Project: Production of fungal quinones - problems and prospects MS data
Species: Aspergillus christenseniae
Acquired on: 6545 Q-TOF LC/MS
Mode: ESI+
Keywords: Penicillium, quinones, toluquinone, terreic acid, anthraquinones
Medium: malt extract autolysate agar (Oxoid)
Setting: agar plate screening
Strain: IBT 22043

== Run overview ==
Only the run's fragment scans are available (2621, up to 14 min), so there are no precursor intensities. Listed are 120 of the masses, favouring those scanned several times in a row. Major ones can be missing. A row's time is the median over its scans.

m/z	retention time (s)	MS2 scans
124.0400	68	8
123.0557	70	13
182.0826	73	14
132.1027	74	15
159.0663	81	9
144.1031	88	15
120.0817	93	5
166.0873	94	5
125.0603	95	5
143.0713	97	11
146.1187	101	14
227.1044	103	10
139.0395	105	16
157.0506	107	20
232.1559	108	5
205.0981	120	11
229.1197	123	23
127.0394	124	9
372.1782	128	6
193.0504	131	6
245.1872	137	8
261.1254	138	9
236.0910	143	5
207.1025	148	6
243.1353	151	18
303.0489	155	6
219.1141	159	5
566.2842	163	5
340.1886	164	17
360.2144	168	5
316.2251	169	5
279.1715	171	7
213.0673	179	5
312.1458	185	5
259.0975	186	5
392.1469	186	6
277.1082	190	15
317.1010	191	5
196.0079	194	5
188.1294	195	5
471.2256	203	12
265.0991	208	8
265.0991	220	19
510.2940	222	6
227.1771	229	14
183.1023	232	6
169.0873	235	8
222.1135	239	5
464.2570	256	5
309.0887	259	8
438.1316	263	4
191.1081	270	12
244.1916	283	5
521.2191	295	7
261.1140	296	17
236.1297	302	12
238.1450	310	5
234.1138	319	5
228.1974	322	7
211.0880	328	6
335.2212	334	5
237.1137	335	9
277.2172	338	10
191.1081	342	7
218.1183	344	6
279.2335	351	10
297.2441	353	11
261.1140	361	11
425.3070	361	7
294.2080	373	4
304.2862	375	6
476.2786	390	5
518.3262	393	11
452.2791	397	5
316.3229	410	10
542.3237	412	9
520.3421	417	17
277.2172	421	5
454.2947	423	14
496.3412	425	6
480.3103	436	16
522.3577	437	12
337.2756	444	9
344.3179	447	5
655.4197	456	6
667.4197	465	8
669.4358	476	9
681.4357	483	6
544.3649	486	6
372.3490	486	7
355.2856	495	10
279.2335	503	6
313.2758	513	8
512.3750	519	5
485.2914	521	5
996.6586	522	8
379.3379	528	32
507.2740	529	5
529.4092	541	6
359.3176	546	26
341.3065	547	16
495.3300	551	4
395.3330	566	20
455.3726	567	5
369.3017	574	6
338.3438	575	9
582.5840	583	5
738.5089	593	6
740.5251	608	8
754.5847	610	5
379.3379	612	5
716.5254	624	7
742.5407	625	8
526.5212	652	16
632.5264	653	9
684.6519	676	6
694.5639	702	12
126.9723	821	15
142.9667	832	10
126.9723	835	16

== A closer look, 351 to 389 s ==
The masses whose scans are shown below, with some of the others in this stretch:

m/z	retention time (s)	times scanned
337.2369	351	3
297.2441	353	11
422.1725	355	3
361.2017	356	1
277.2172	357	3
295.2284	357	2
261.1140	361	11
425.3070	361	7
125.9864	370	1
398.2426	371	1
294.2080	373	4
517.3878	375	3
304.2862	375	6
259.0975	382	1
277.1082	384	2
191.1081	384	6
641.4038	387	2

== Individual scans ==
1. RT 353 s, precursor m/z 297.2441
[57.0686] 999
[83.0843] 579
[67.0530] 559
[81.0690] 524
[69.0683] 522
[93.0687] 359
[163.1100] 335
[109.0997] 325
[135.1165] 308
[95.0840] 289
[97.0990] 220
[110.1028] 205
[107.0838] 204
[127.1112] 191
C18H33O3+; most likely C18H32O3 as [M+H]+. No structure assigned. This scan alone may not settle the call. Confidence 0.71.
Peak assignments:
- m/z 57.0686 C4H9+
- m/z 67.0530 C5H7+
- m/z 81.0690 C6H9+
- m/z 83.0843 C6H11+
- m/z 93.0687 C7H9+
- m/z 95.0840 C7H11+
- m/z 107.0838 C8H11+
- m/z 109.0997 C8H13+
- m/z 127.1112 C8H15O+
- m/z 135.1165 C10H15+
- m/z 163.1100 C11H15O+

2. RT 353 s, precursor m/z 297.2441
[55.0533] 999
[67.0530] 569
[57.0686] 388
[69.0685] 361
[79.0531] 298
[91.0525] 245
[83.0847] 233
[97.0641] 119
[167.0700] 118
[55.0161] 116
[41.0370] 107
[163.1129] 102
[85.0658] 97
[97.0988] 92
A weak lead: FA 18:2;O, C18H32O3, [M+H]+. Confidence 0.62.
Peak assignments:
- m/z 55.0533 C4H7+
- m/z 57.0686 C4H9+
- m/z 67.0530 C5H7+
- m/z 69.0685 C5H9+
- m/z 79.0531 C6H7+
- m/z 83.0847 C6H11+
- m/z 97.0641 C6H9O+

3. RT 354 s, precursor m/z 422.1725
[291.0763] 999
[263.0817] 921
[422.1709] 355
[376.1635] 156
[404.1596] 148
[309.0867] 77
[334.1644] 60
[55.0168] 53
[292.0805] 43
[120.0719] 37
C23H24N3O5+; most likely C23H23N3O5 as [M+H]+. No structure assigned. This scan alone may not settle the call. Confidence 0.73.
Peak assignments:
- m/z 55.0168 C3H3O+
- m/z 376.1635 C22H22N3O3+ loss of CH2O2
- m/z 404.1596 C23H22N3O4+ loss of H2O
- m/z 422.1709 C23H24N3O5+ precursor

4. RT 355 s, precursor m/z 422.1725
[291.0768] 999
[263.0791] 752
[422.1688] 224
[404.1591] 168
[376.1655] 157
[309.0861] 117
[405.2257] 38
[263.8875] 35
C23H24N3O5+; most likely C23H23N3O5 as [M+H]+. No structure assigned. This scan alone may not settle the call. Confidence 0.73.
Peak assignments:
- m/z 263.0791 C16H11N2O2+
- m/z 309.0861 C17H13N2O4+
- m/z 404.1591 C23H22N3O4+ loss of H2O
- m/z 422.1688 C23H24N3O5+ precursor

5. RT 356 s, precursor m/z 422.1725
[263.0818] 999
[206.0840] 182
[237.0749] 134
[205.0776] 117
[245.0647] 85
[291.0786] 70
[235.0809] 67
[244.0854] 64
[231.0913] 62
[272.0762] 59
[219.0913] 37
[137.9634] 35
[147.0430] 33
C23H24N3O5+; most likely C23H23N3O5 as [M+H]+. No structure assigned.

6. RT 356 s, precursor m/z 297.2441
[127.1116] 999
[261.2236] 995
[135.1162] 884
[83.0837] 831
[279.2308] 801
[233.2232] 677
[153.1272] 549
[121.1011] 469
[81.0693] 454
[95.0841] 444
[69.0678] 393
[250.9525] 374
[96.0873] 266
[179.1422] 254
C18H33O3+; most likely C18H32O3 as [M+H]+. No structure assigned. Confidence 0.76.
Peak assignments:
- m/z 81.0693 C6H9+
- m/z 95.0841 C7H11+
- m/z 121.1011 C9H13+
- m/z 127.1116 C8H15O+
- m/z 135.1162 C10H15+
- m/z 153.1272 C10H17O+
- m/z 179.1422 C12H19O+
- m/z 279.2308 C18H31O2+ loss of H2O

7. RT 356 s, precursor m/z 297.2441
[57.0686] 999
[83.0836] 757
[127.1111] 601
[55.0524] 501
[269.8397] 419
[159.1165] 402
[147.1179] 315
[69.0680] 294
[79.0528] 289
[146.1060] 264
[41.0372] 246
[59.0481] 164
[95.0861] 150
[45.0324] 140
The ion is C18H33O3+.

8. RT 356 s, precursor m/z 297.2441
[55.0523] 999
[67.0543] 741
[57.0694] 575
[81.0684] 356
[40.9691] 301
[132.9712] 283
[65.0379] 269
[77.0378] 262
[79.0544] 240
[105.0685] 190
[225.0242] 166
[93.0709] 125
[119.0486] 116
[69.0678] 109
The ion is C18H33O3+. This scan alone may not settle the call. Confidence 0.97.
Peak assignments:
- m/z 57.0694 C4H9+
- m/z 65.0379 C5H5+
- m/z 67.0543 C5H7+
- m/z 77.0378 C6H5+
- m/z 79.0544 C6H7+
- m/z 81.0684 C6H9+
- m/z 105.0685 C8H9+
- m/z 119.0486 C8H7O+

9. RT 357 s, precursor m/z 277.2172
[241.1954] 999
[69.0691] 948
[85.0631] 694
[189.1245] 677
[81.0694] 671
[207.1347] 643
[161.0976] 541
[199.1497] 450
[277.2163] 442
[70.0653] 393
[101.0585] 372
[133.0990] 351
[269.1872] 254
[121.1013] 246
Small ions: 81.0694 C6H9+, 70.0653 C4H8N+, 69.0691 C5H9+. Commonly read as 70.0653 (proline immonium), though other structures fit. No formula scored well. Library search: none.

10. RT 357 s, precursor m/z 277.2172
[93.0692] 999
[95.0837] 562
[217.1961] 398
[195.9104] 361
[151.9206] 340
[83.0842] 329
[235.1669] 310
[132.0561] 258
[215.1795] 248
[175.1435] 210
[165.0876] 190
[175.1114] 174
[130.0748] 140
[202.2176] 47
Ion formula probably C18H29O2+.

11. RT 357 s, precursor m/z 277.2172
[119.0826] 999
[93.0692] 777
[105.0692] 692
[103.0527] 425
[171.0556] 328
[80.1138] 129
C18H29O2+; most likely C18H28O2 as [M+H]+. No structure assigned. Confidence 0.70.
Peak assignments:
- m/z 93.0692 C7H9+
- m/z 103.0527 C8H7+
- m/z 105.0692 C8H9+
Structure candidates for C18H28O2 [M+H]+, most likely first:
- Phenethyl decanoate, CCCCCCCCCC(=O)OCCc1ccccc1: 28%
- tricyclo[10.3.3.01,12]octadecane-14,17-dione, O=C1CC23CCCCCCCCCCC2(C1)CC(=O)C3: 3%
- 18-methyl-1-oxacyclooctadeca-10,12,14-trien-2-one, CC1CCC=CC=CC=CCCCCCCCC(=O)O1: 3%
- something else: 66%

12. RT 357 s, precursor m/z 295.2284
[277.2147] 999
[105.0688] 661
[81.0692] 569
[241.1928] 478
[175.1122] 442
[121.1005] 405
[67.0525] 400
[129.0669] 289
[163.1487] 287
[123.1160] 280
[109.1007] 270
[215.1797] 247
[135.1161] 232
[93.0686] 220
The ion is C18H31O3+. Confidence 1.00.
Peak assignments:
- m/z 81.0692 C6H9+
- m/z 93.0686 C7H9+
- m/z 105.0688 C8H9+
- m/z 109.1007 C8H13+
- m/z 121.1005 C9H13+
- m/z 123.1160 C9H15+
- m/z 135.1161 C10H15+
- m/z 241.1928 C18H25+ loss of 3 H2O
- m/z 277.2147 C18H29O2+ loss of H2O

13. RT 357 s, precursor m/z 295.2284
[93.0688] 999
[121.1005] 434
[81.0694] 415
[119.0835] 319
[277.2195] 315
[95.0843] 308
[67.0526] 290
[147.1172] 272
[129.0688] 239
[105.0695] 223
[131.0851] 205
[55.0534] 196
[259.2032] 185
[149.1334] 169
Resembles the [M+H]+ spectrum of Oxandrolone (CC12COC(=O)CC1CCC1C2CCC2(C)C1CCC2(C)O, m/z 307.2268); the precursor differs by -C. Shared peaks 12, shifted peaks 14. Ion C18H31O3+, neutral C18H30O3. The formula is firmer than the structure.
Peak assignments:
- m/z 55.0534 C4H7+
- m/z 81.0694 C6H9+
- m/z 93.0688 C7H9+
- m/z 95.0843 C7H11+
- m/z 105.0695 C8H9+
- m/z 121.1005 C9H13+
- m/z 131.0851 C10H11+
- m/z 259.2032 C18H27O+ loss of 2 H2O

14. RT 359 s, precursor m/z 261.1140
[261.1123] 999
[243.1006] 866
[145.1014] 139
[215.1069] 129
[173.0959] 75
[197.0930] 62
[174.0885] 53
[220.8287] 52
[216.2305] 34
Precursor loses H2O to 243.1006. No formula scored well. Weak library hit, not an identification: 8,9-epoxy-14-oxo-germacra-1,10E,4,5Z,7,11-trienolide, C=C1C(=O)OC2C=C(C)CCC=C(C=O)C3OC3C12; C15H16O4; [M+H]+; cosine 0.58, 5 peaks.

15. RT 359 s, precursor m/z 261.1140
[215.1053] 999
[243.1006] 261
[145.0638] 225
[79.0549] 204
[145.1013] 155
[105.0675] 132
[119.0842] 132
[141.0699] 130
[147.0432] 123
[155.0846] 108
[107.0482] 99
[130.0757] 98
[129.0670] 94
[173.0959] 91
C15H17O4+; most likely C15H16O4 as [M+H]+. No structure assigned. Confidence 0.79.
Peak assignments:
- m/z 107.0482 C7H7O+
- m/z 119.0842 C9H11+
- m/z 145.0638 C10H9O+
- m/z 147.0432 C9H7O2+
- m/z 155.0846 C12H11+
- m/z 215.1053 C14H15O2+ loss of CH2O2
- m/z 243.1006 C15H15O3+ loss of H2O

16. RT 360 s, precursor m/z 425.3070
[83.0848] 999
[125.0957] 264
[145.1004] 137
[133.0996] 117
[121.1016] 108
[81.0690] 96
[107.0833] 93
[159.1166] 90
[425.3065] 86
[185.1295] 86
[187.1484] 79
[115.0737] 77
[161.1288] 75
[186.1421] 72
Ion formula probably C28H41O3+. Confidence 0.80.
Peak assignments:
- m/z 81.0690 C6H9+
- m/z 83.0848 C6H11+
- m/z 115.0737 C6H11O2+
- m/z 125.0957 C8H13O+
- m/z 133.0996 C10H13+
- m/z 145.1004 C11H13+
- m/z 159.1166 C12H15+
- m/z 425.3065 C28H41O3+ precursor

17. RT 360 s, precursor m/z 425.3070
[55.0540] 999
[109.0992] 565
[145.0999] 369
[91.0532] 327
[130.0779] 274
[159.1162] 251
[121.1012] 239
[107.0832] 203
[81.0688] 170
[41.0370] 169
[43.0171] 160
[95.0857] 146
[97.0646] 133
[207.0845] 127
Ion formula probably C28H41O3+. Confidence 0.80.
Peak assignments:
- m/z 43.0171 C2H3O+
- m/z 55.0540 C4H7+
- m/z 81.0688 C6H9+
- m/z 91.0532 C7H7+
- m/z 95.0857 C7H11+
- m/z 97.0646 C6H9O+
- m/z 121.1012 C9H13+
- m/z 145.0999 C11H13+
- m/z 159.1162 C12H15+

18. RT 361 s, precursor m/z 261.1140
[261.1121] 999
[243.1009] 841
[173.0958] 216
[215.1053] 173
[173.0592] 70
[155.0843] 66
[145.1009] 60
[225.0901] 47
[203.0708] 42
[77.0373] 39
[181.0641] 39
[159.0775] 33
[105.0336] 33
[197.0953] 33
C15H17O4+; most likely C15H16O4 as [M+H]+. No structure assigned. Confidence 0.93.
Peak assignments:
- m/z 77.0373 C6H5+
- m/z 145.1009 C11H13+
- m/z 155.0843 C12H11+
- m/z 173.0592 C11H9O2+ loss of C4H8O2
- m/z 173.0958 C12H13O+ loss of C3H4O3
- m/z 181.0641 C13H9O+
- m/z 215.1053 C14H15O2+ loss of CH2O2
- m/z 225.0901 C15H13O2+ loss of 2 H2O
- m/z 243.1009 C15H15O3+ loss of H2O
- m/z 261.1121 C15H17O4+ precursor

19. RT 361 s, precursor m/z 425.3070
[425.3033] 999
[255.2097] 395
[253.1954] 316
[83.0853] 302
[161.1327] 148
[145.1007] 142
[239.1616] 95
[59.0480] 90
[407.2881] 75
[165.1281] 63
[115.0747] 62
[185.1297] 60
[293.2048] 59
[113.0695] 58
The ion is C28H41O3+. Confidence 0.91.
Peak assignments:
- m/z 59.0480 C3H7O+
- m/z 83.0853 C6H11+
- m/z 115.0747 C6H11O2+
- m/z 145.1007 C11H13+
- m/z 239.1616 C14H23O3+
- m/z 255.2097 C19H27+
- m/z 425.3033 C28H41O3+ precursor

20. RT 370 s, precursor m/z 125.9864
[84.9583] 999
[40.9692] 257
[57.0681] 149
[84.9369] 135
Likely inorganic or metal-containing ion. Confidence 0.65.

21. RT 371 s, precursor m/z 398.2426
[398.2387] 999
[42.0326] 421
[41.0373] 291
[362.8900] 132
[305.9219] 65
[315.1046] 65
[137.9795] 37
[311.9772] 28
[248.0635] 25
Small ions: 42.0326 C2H4N+, 41.0373 C3H5+. No formula scored well. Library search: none.

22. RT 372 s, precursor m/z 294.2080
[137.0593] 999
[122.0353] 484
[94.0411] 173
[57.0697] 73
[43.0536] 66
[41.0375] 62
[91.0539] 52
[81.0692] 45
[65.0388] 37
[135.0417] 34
The ion is C17H28NO3+. Confidence 1.00.
Peak assignments:
- m/z 41.0375 C3H5+
- m/z 43.0536 C3H7+
- m/z 57.0697 C4H9+
- m/z 81.0692 C6H9+
- m/z 91.0539 C7H7+
- m/z 94.0411 C6H6O+•
- m/z 122.0353 C7H6O2+•
- m/z 137.0593 C8H9O2+

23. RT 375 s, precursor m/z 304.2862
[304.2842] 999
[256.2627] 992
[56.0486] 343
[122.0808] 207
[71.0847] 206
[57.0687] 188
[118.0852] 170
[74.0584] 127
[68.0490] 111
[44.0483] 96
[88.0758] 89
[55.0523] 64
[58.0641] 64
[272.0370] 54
The ion is C17H38NO3+. Confidence 0.98.
Peak assignments:
- m/z 44.0483 C2H6N+
- m/z 56.0486 C3H6N+
- m/z 57.0687 C4H9+
- m/z 58.0641 C3H8N+
- m/z 68.0490 C4H6N+
- m/z 71.0847 C5H11+
- m/z 88.0758 C4H10NO+
- m/z 118.0852 C5H12NO2+
- m/z 122.0808 C4H12NO3+
- m/z 256.2627 C16H34NO+ loss of CH4O2
- m/z 304.2842 C17H38NO3+ precursor

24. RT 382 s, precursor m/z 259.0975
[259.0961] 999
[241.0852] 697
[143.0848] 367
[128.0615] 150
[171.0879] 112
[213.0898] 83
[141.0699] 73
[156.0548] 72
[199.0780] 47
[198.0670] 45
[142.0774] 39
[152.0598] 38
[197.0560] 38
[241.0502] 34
The ion is C15H15O4+. Confidence 0.99.
Peak assignments:
- m/z 128.0615 C10H8+•
- m/z 143.0848 C11H11+
- m/z 213.0898 C14H13O2+ loss of CH2O2
- m/z 241.0852 C15H13O3+ loss of H2O
- m/z 259.0961 C15H15O4+ precursor

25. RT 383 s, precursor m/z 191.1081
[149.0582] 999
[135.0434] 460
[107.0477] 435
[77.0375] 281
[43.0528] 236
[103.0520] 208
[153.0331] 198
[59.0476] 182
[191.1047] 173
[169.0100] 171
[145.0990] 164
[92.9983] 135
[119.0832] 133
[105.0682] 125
C12H15O2+; most likely C12H14O2 as [M+H]+. No structure assigned. Confidence 0.84.
Peak assignments:
- m/z 77.0375 C6H5+
- m/z 105.0682 C8H9+ loss of C4H6O2
- m/z 107.0477 C7H7O+ loss of C5H8O
- m/z 135.0434 C8H7O2+ loss of C4H8
- m/z 149.0582 C9H9O2+ loss of C3H6
- m/z 191.1047 C12H15O2+ precursor

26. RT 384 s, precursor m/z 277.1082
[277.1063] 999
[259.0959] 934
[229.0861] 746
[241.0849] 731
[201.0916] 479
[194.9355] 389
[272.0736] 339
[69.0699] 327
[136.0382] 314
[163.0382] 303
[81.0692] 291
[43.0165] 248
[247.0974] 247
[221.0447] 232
C15H17O5+; most likely C15H16O5 as [M+H]+. No structure assigned.

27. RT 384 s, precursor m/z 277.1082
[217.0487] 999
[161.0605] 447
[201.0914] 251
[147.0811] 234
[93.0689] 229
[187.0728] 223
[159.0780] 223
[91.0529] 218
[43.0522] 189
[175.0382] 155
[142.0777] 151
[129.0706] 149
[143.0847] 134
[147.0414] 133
Ion formula probably C15H17O5+.

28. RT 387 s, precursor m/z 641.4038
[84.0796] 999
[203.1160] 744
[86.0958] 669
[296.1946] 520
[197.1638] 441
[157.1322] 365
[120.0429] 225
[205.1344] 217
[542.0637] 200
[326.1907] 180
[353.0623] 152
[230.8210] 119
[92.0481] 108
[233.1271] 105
Small ions: 92.0481 C6H6N+, 86.0958 C5H12N+, 84.0796 C5H10N+. Commonly read as 86.0958 (leucine or isoleucine immonium), 84.0796 (lysine or pipecolate immonium), though other structures fit. No formula scored well. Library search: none.

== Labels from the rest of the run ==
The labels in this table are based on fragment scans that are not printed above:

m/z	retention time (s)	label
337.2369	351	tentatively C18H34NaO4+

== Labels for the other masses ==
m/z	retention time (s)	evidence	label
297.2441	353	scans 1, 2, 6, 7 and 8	tentatively FA 18:2;O, C18H32O3 [M+H]+
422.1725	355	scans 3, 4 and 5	probably C23H23N3O5 [M+H]+
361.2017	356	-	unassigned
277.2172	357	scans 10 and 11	probably C18H28O2 [M+H]+
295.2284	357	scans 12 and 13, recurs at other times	probably C18H30O3 [M+H]+ (perhaps background, or a peak's tail)
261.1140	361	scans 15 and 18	probably C15H16O4 [M+H]+
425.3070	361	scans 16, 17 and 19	tentatively C28H41O3+
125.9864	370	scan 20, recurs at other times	probably an inorganic or metal-containing ion (perhaps background, or a peak's tail)
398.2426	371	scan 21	unassigned
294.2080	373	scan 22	C17H28NO3+
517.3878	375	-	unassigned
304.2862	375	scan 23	C17H38NO3+
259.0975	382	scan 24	C15H15O4+
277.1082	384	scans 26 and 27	probably C15H16O5 [M+H]+
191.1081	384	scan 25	probably C12H14O2 [M+H]+
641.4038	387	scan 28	unassigned